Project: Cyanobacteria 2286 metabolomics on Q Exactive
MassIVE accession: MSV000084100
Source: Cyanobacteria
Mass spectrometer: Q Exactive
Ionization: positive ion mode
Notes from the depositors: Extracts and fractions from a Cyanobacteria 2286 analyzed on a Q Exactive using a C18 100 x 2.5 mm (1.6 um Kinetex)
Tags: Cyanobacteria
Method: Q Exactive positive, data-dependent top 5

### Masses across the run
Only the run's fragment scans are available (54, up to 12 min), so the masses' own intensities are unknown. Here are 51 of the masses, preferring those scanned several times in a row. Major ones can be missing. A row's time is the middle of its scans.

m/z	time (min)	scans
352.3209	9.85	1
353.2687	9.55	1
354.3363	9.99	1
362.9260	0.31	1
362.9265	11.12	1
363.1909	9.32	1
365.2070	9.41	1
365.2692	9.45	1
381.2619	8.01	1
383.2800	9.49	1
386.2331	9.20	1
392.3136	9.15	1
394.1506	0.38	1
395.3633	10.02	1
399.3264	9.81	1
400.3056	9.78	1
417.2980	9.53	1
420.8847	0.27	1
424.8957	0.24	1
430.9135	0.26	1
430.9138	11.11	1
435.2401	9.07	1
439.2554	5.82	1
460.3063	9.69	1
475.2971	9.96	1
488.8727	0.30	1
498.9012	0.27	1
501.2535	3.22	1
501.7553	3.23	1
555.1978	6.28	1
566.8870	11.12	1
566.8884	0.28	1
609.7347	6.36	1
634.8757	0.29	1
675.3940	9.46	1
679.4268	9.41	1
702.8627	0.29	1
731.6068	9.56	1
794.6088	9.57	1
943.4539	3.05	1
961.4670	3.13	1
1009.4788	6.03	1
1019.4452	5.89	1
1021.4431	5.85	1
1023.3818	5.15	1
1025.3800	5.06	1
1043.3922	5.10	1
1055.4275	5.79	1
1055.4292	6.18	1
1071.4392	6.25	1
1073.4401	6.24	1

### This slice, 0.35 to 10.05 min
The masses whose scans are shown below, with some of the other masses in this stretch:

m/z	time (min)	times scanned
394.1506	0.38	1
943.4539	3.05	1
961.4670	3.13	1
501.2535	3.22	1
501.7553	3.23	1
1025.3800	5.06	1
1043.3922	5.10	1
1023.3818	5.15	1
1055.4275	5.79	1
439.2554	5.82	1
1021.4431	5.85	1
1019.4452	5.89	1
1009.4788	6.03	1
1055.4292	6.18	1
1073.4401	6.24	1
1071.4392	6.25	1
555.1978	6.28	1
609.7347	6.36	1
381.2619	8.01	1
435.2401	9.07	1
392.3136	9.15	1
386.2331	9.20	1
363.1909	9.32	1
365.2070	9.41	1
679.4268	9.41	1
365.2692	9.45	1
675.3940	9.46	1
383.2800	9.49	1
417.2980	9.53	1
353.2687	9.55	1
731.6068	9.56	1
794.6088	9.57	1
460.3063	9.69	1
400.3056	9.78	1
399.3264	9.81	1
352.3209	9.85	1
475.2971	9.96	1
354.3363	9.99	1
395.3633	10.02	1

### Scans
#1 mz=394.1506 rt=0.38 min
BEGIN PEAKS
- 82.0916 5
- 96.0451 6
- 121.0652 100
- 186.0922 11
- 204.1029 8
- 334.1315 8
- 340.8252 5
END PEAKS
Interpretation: Formula candidates: C20H28NO3S2+, score 0.14. Low-mass fragments fit 96.0451 C5H6NO+.

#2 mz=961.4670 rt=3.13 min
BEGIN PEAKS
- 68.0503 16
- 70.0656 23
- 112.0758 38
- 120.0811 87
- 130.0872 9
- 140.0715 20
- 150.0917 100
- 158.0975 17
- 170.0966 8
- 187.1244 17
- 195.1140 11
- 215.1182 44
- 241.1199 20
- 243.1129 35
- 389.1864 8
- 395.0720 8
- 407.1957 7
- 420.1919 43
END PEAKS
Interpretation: Tentative composition C48H65N8O13+.
Assigned peaks: 68.0503: C4H6N+; 70.0656: C4H8N+; 112.0758: C6H10NO+; 120.0811: C8H10N+; 130.0872: C6H12NO2+; 140.0715: C7H10NO2+; 150.0917: C9H12NO+; 158.0975: C11H12N+; 170.0966: C12H12N+; 187.1244: C12H15N2+; 195.1140: C10H15N2O2+; 215.1182: C13H15N2O+; 243.1129: C14H15N2O2+

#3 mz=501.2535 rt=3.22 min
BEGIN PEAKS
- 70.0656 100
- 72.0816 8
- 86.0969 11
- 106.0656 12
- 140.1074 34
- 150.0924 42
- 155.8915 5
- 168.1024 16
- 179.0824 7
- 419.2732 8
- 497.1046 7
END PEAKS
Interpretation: Formula candidates: C34H33N2O2+, score 0.16; C26H37N4O4S+, score 0.08. Low-mass fragments fit 150.0924 C9H12NO+, 106.0656 C7H8N+, 86.0969 C5H12N+, 72.0816 C4H10N+, 70.0656 C4H8N+. Commonly read as 70.0656 (proline immonium), though other structures fit.

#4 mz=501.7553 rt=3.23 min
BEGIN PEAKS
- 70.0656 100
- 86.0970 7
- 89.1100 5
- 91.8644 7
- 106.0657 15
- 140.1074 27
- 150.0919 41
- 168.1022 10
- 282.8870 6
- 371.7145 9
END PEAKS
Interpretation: Low-mass fragments fit 150.0919 C9H12NO+, 106.0657 C7H8N+, 86.0970 C5H12N+, 70.0656 C4H8N+. Commonly read as 70.0656 (proline immonium), though other structures fit.

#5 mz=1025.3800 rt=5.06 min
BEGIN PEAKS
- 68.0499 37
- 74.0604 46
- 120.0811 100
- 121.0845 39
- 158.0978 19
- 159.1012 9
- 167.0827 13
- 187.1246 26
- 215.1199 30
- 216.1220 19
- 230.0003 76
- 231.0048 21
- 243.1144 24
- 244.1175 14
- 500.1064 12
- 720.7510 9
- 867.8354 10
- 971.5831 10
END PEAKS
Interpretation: Low-mass fragments fit 120.0811 C8H10N+, 74.0604 C3H8NO+, 68.0499 C4H6N+. Commonly read as 120.0811 (phenylalanine immonium), though other structures fit.

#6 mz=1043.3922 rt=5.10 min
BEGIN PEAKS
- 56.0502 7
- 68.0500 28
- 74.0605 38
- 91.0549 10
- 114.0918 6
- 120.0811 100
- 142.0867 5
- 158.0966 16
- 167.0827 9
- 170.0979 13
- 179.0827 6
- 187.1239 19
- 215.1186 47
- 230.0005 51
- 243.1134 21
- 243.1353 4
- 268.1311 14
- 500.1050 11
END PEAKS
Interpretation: Low-mass fragments fit 158.0966 C11H12N+, 120.0811 C8H10N+, 114.0918 C6H12NO+, 91.0549 C7H7+, 74.0605 C3H8NO+, 68.0500 C4H6N+, 56.0502 C3H6N+. Commonly read as 120.0811 (phenylalanine immonium), though other structures fit.

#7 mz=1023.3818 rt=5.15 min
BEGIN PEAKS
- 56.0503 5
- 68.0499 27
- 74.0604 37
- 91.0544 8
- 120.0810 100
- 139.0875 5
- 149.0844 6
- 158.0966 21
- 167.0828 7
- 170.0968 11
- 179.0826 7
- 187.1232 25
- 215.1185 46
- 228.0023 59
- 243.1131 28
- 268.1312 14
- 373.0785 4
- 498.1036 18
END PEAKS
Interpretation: Low-mass fragments fit 170.0968 C12H12N+, 158.0966 C11H12N+, 120.0810 C8H10N+, 91.0544 C7H7+, 74.0604 C3H8NO+, 68.0499 C4H6N+, 56.0503 C3H6N+. Commonly read as 120.0810 (phenylalanine immonium), though other structures fit.

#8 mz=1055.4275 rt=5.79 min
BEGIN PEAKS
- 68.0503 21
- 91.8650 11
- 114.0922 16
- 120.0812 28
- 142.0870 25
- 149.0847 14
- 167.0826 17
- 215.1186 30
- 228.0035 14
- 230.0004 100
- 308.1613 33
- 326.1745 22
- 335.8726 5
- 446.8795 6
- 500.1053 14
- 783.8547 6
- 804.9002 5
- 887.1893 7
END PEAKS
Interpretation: Low-mass fragments fit 142.0870 C7H12NO2+, 120.0812 C8H10N+, 114.0922 C6H12NO+, 68.0503 C4H6N+. Commonly read as 120.0812 (phenylalanine immonium), though other structures fit.

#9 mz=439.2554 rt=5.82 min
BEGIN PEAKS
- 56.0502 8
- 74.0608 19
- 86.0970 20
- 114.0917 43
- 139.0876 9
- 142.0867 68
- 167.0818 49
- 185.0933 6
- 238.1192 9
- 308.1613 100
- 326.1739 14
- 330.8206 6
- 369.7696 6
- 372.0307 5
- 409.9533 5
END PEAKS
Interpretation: Formula candidates: C21H35N4O6+, score 0.18. Low-mass fragments fit 139.0876 C7H11N2O+, 86.0970 C5H12N+, 74.0608 C3H8NO+, 56.0502 C3H6N+. Commonly read as 86.0970 (leucine or isoleucine immonium), though other structures fit.

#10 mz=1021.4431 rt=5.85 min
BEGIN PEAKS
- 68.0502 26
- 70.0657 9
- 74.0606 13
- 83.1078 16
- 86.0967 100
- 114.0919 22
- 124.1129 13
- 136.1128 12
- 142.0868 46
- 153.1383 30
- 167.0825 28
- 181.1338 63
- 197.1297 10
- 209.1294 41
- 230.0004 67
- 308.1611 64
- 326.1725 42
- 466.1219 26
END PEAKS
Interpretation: Low-mass fragments fit 153.1383 C9H17N2+, 142.0868 C7H12NO2+, 136.1128 C9H14N+, 124.1129 C8H14N+, 114.0919 C6H12NO+, 86.0967 C5H12N+, 74.0606 C3H8NO+, 70.0657 C4H8N+, 68.0502 C4H6N+. Commonly read as 86.0967 (leucine or isoleucine immonium), though other structures fit.

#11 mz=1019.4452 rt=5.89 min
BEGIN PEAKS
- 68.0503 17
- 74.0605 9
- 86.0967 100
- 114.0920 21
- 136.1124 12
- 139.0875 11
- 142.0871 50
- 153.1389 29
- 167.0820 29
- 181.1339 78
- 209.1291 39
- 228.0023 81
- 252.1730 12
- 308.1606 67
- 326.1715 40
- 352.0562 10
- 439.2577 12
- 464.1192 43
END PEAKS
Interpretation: Low-mass fragments fit 153.1389 C9H17N2+, 142.0871 C7H12NO2+, 139.0875 C7H11N2O+, 136.1124 C9H14N+, 114.0920 C6H12NO+, 86.0967 C5H12N+, 74.0605 C3H8NO+, 68.0503 C4H6N+. Commonly read as 86.0967 (leucine or isoleucine immonium), though other structures fit.

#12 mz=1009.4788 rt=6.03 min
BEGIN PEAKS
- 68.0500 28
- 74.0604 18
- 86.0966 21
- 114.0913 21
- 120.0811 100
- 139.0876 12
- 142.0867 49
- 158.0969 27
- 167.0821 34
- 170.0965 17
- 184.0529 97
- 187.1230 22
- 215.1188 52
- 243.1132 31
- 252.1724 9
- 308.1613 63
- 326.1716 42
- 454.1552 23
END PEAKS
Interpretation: Low-mass fragments fit 170.0965 C12H12N+, 158.0969 C11H12N+, 139.0876 C7H11N2O+, 120.0811 C8H10N+, 86.0966 C5H12N+, 74.0604 C3H8NO+, 68.0500 C4H6N+. Commonly read as 120.0811 (phenylalanine immonium), 86.0966 (leucine or isoleucine immonium), though other structures fit.

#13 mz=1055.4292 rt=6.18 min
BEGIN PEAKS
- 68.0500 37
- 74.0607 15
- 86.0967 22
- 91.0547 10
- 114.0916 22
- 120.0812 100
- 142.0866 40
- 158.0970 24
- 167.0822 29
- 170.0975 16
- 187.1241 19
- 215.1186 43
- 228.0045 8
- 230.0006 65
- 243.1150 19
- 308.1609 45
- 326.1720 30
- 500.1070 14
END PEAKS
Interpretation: Low-mass fragments fit 170.0975 C12H12N+, 158.0970 C11H12N+, 120.0812 C8H10N+, 91.0547 C7H7+, 86.0967 C5H12N+, 74.0607 C3H8NO+, 68.0500 C4H6N+. Commonly read as 120.0812 (phenylalanine immonium), 86.0967 (leucine or isoleucine immonium), though other structures fit.

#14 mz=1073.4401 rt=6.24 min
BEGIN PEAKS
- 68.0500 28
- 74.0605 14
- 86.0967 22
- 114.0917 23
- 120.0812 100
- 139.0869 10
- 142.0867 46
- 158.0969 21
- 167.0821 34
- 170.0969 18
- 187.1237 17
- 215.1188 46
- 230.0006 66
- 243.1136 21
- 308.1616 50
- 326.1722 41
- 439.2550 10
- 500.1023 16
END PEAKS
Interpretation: Low-mass fragments fit 170.0969 C12H12N+, 158.0969 C11H12N+, 120.0812 C8H10N+, 86.0967 C5H12N+, 74.0605 C3H8NO+, 68.0500 C4H6N+. Commonly read as 120.0812 (phenylalanine immonium), 86.0967 (leucine or isoleucine immonium), though other structures fit.

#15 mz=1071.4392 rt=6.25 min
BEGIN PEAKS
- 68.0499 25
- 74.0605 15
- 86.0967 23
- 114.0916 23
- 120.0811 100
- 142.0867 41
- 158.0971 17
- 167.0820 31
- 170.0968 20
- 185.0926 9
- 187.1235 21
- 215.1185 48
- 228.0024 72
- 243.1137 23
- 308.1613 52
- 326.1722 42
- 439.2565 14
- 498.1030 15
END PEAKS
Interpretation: Low-mass fragments fit 170.0968 C12H12N+, 158.0971 C11H12N+, 120.0811 C8H10N+, 86.0967 C5H12N+, 74.0605 C3H8NO+, 68.0499 C4H6N+. Commonly read as 120.0811 (phenylalanine immonium), 86.0967 (leucine or isoleucine immonium), though other structures fit.

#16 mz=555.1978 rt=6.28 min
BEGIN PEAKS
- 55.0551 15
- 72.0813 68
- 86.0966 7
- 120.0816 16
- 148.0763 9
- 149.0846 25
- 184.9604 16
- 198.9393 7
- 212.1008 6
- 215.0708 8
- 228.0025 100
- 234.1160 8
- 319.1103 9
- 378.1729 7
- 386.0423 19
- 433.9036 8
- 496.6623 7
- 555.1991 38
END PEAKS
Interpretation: Low-mass fragments fit 120.0816 C8H10N+, 86.0966 C5H12N+, 72.0813 C4H10N+, 55.0551 C4H7+. Commonly read as 120.0816 (phenylalanine immonium), though other structures fit.

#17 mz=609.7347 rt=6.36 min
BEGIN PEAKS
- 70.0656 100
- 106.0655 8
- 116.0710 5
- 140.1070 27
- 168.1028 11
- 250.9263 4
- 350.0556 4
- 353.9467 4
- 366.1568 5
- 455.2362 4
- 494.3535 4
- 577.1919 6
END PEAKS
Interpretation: Low-mass fragments fit 116.0710 C5H10NO2+, 106.0655 C7H8N+, 70.0656 C4H8N+. Commonly read as 70.0656 (proline immonium), though other structures fit.

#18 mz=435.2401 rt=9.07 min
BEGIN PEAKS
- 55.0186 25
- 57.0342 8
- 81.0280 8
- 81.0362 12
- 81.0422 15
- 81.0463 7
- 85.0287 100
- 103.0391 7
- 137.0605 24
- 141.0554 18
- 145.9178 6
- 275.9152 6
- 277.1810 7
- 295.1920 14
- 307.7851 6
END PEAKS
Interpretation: Formula candidates: C24H35O7+, score 0.12. Low-mass fragments fit 141.0554 C7H9O3+, 103.0391 C4H7O3+, 85.0287 C4H5O2+, 57.0342 C3H5O+, 55.0186 C3H3O+.

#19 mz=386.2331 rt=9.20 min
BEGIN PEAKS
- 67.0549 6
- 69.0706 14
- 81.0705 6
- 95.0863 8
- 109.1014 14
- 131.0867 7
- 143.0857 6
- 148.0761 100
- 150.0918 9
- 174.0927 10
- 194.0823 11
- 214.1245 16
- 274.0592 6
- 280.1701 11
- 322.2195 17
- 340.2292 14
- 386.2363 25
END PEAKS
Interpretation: Tentative composition C23H32NO4+.
Candidates for C23H31NO4 [M+H]+, with the chance of each: 0.21 CC=C1CC2CCC3c4c(cccc4OC)NC3C2CC1C(CO)C(=O)OC; 0.79 none of these
Assigned peaks: 67.0549: C5H7+; 69.0706: C5H9+; 81.0705: C6H9+; 95.0863: C7H11+; 109.1014: C8H13+; 131.0867: C10H11+; 143.0857: C11H11+; 148.0761: C9H10NO+; 150.0918: C9H12NO+; 174.0927: C11H12NO+; 194.0823: C10H12NO3+; 280.1701: C19H22NO+; 340.2292: C22H30NO2+ (CH2O2 lost); 386.2363: precursor

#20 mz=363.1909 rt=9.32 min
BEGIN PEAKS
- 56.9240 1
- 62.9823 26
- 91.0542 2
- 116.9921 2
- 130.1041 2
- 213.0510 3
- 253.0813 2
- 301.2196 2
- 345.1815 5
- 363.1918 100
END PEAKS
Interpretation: Losses from the precursor: H2O to 345.1815. Low-mass fragments fit 91.0542 C7H7+.

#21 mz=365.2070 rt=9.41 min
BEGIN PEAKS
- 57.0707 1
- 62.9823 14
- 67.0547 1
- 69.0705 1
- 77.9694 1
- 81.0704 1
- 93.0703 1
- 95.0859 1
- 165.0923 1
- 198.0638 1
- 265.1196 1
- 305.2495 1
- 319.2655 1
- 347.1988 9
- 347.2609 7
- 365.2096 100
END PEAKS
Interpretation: Low-mass fragments fit 165.0923 C10H13O2+, 93.0703 C7H9+, 69.0705 C5H9+.

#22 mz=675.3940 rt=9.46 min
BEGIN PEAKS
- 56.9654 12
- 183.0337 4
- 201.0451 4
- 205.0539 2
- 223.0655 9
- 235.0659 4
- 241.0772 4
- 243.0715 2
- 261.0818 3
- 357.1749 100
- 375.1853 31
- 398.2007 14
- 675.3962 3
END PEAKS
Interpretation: Formula candidates: C38H61O6P2+, score 0.11.

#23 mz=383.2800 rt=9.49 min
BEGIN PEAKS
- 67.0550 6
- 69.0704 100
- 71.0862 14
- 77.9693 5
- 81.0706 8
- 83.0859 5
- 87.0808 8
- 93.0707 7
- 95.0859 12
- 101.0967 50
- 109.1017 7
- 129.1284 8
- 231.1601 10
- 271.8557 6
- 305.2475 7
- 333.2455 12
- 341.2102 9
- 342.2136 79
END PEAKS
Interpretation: Tentatively misoprostol, CCCCC(C)(O)CC=CC1C(O)CC(=O)C1CCCCCCC(=O)OC (C22H38O5, [M+H]+).
Candidates for C22H38O5 [M+H]+, with the chance of each: 0.60 misoprostol, CCCCC(C)(O)CC=CC1C(O)CC(=O)C1CCCCCCC(=O)OC; 0.03 COC(=O)C1C(CCCCCCCCCCCCCC(C)=O)OC(=O)C1C; 0.37 none of these
Assigned peaks: 67.0550: C5H7+; 69.0704: C5H9+; 71.0862: C5H11+; 81.0706: C6H9+; 83.0859: C6H11+; 87.0808: C5H11O+; 93.0707: C7H9+; 95.0859: C7H11+; 101.0967: C6H13O+; 109.1017: C8H13+; 129.1284: C8H17O+; 231.1601: C12H23O4+; 305.2475: C20H33O2+ (C2H6O3 lost)

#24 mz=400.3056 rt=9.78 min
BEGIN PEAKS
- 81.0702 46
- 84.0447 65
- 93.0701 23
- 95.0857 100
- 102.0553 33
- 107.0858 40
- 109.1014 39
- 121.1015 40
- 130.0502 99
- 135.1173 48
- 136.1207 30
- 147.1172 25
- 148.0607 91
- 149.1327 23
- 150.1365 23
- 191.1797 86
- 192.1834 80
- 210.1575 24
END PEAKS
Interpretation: Tentative composition C22H42NO5+.
Assigned peaks: 81.0702: C6H9+; 84.0447: C4H6NO+; 93.0701: C7H9+; 95.0857: C7H11+; 102.0553: C4H8NO2+; 107.0858: C8H11+; 109.1014: C8H13+; 121.1015: C9H13+; 130.0502: C5H8NO3+; 135.1173: C10H15+; 147.1172: C11H15+; 148.0607: C5H10NO4+; 149.1327: C11H17+; 191.1797: C14H23+

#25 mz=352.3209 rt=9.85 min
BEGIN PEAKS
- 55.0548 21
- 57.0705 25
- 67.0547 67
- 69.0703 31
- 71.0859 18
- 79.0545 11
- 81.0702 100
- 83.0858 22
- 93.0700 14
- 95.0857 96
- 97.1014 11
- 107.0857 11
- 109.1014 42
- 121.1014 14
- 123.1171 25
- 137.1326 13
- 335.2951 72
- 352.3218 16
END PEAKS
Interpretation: Tentatively the lipid FA 22:3 (C22H38O2, [M+NH4]+).
Assigned peaks: 55.0548: C4H7+; 57.0705: C4H9+; 67.0547: C5H7+; 69.0703: C5H9+; 71.0859: C5H11+; 79.0545: C6H7+; 81.0702: C6H9+; 83.0858: C6H11+; 93.0700: C7H9+; 95.0857: C7H11+; 97.1014: C7H13+; 107.0857: C8H11+; 109.1014: C8H13+; 121.1014: C9H13+; 123.1171: C9H15+; 137.1326: C10H17+; 335.2951: C22H39O2+ (NH3 lost); 352.3218: precursor

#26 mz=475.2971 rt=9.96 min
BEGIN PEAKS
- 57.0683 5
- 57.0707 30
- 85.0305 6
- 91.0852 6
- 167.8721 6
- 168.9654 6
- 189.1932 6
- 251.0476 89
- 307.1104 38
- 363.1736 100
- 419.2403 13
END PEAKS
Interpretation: Tentatively bis(2,4-ditert-butylphenyl) hydrogen phosphate, CC(C)(C)c1ccc(OP(=O)(O)Oc2ccc(C(C)(C)C)cc2C(C)(C)C)c(C(C)(C)C)c1 (C28H43O4P, [M+H]+). Likely class: Organic phosphoric acids and derivatives.
Candidates for C28H43O4P [M+H]+, with the chance of each: 0.57 bis(2,4-ditert-butylphenyl) hydrogen phosphate, CC(C)(C)c1ccc(OP(=O)(O)Oc2ccc(C(C)(C)C)cc2C(C)(C)C)c(C(C)(C)C)c1; 0.43 none of these
Assigned peaks: 57.0707: C4H9+; 251.0476: C12H12O4P+; 307.1104: C16H20O4P+; 363.1736: C20H28O4P+

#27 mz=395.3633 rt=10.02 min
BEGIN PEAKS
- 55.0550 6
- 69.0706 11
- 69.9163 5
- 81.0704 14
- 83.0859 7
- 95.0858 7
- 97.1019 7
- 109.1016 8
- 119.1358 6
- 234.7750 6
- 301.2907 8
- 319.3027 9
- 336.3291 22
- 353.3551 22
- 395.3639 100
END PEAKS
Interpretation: Composition C24H47N2O2+; not identified further.
Assigned peaks: 55.0550: C4H7+; 69.0706: C5H9+; 81.0704: C6H9+; 83.0859: C6H11+; 95.0858: C7H11+; 97.1019: C7H13+; 109.1016: C8H13+; 301.2907: C22H37+; 353.3551: C22H45N2O+ (C2H2O lost); 395.3639: precursor

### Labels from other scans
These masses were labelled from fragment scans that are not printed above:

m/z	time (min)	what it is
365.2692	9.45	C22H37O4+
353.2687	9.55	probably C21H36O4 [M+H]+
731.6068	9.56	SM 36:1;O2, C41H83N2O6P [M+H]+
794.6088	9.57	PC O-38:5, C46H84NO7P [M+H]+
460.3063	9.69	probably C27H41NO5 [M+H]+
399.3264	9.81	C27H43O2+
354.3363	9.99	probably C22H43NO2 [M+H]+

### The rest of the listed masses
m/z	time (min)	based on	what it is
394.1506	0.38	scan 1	unassigned
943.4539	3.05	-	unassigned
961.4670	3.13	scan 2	tentatively C48H65N8O13+
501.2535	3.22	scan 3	unassigned
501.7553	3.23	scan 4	unassigned
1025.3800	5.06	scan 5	unassigned
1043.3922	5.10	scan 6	unassigned
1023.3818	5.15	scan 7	unassigned
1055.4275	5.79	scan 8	unassigned
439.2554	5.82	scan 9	unassigned
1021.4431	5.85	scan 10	unassigned
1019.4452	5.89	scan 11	unassigned
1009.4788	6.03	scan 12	unassigned
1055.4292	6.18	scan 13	unassigned
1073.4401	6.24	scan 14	unassigned
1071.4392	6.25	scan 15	unassigned
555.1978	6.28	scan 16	unassigned
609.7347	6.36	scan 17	unassigned
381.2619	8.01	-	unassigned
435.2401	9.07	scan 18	unassigned
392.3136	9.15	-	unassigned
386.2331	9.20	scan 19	tentatively C23H32NO4+
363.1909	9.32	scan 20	unassigned
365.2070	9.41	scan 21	unassigned
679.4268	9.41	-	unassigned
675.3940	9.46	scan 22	unassigned
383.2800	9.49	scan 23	tentatively misoprostol, C22H38O5 [M+H]+
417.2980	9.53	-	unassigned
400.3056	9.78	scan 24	tentatively C22H42NO5+
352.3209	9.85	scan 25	tentatively FA 22:3, C22H38O2 [M+NH4]+
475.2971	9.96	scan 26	tentatively bis(2,4-ditert-butylphenyl) hydrogen phosphate, C28H43O4P [M+H]+, usually a lab contaminant
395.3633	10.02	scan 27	C24H47N2O2+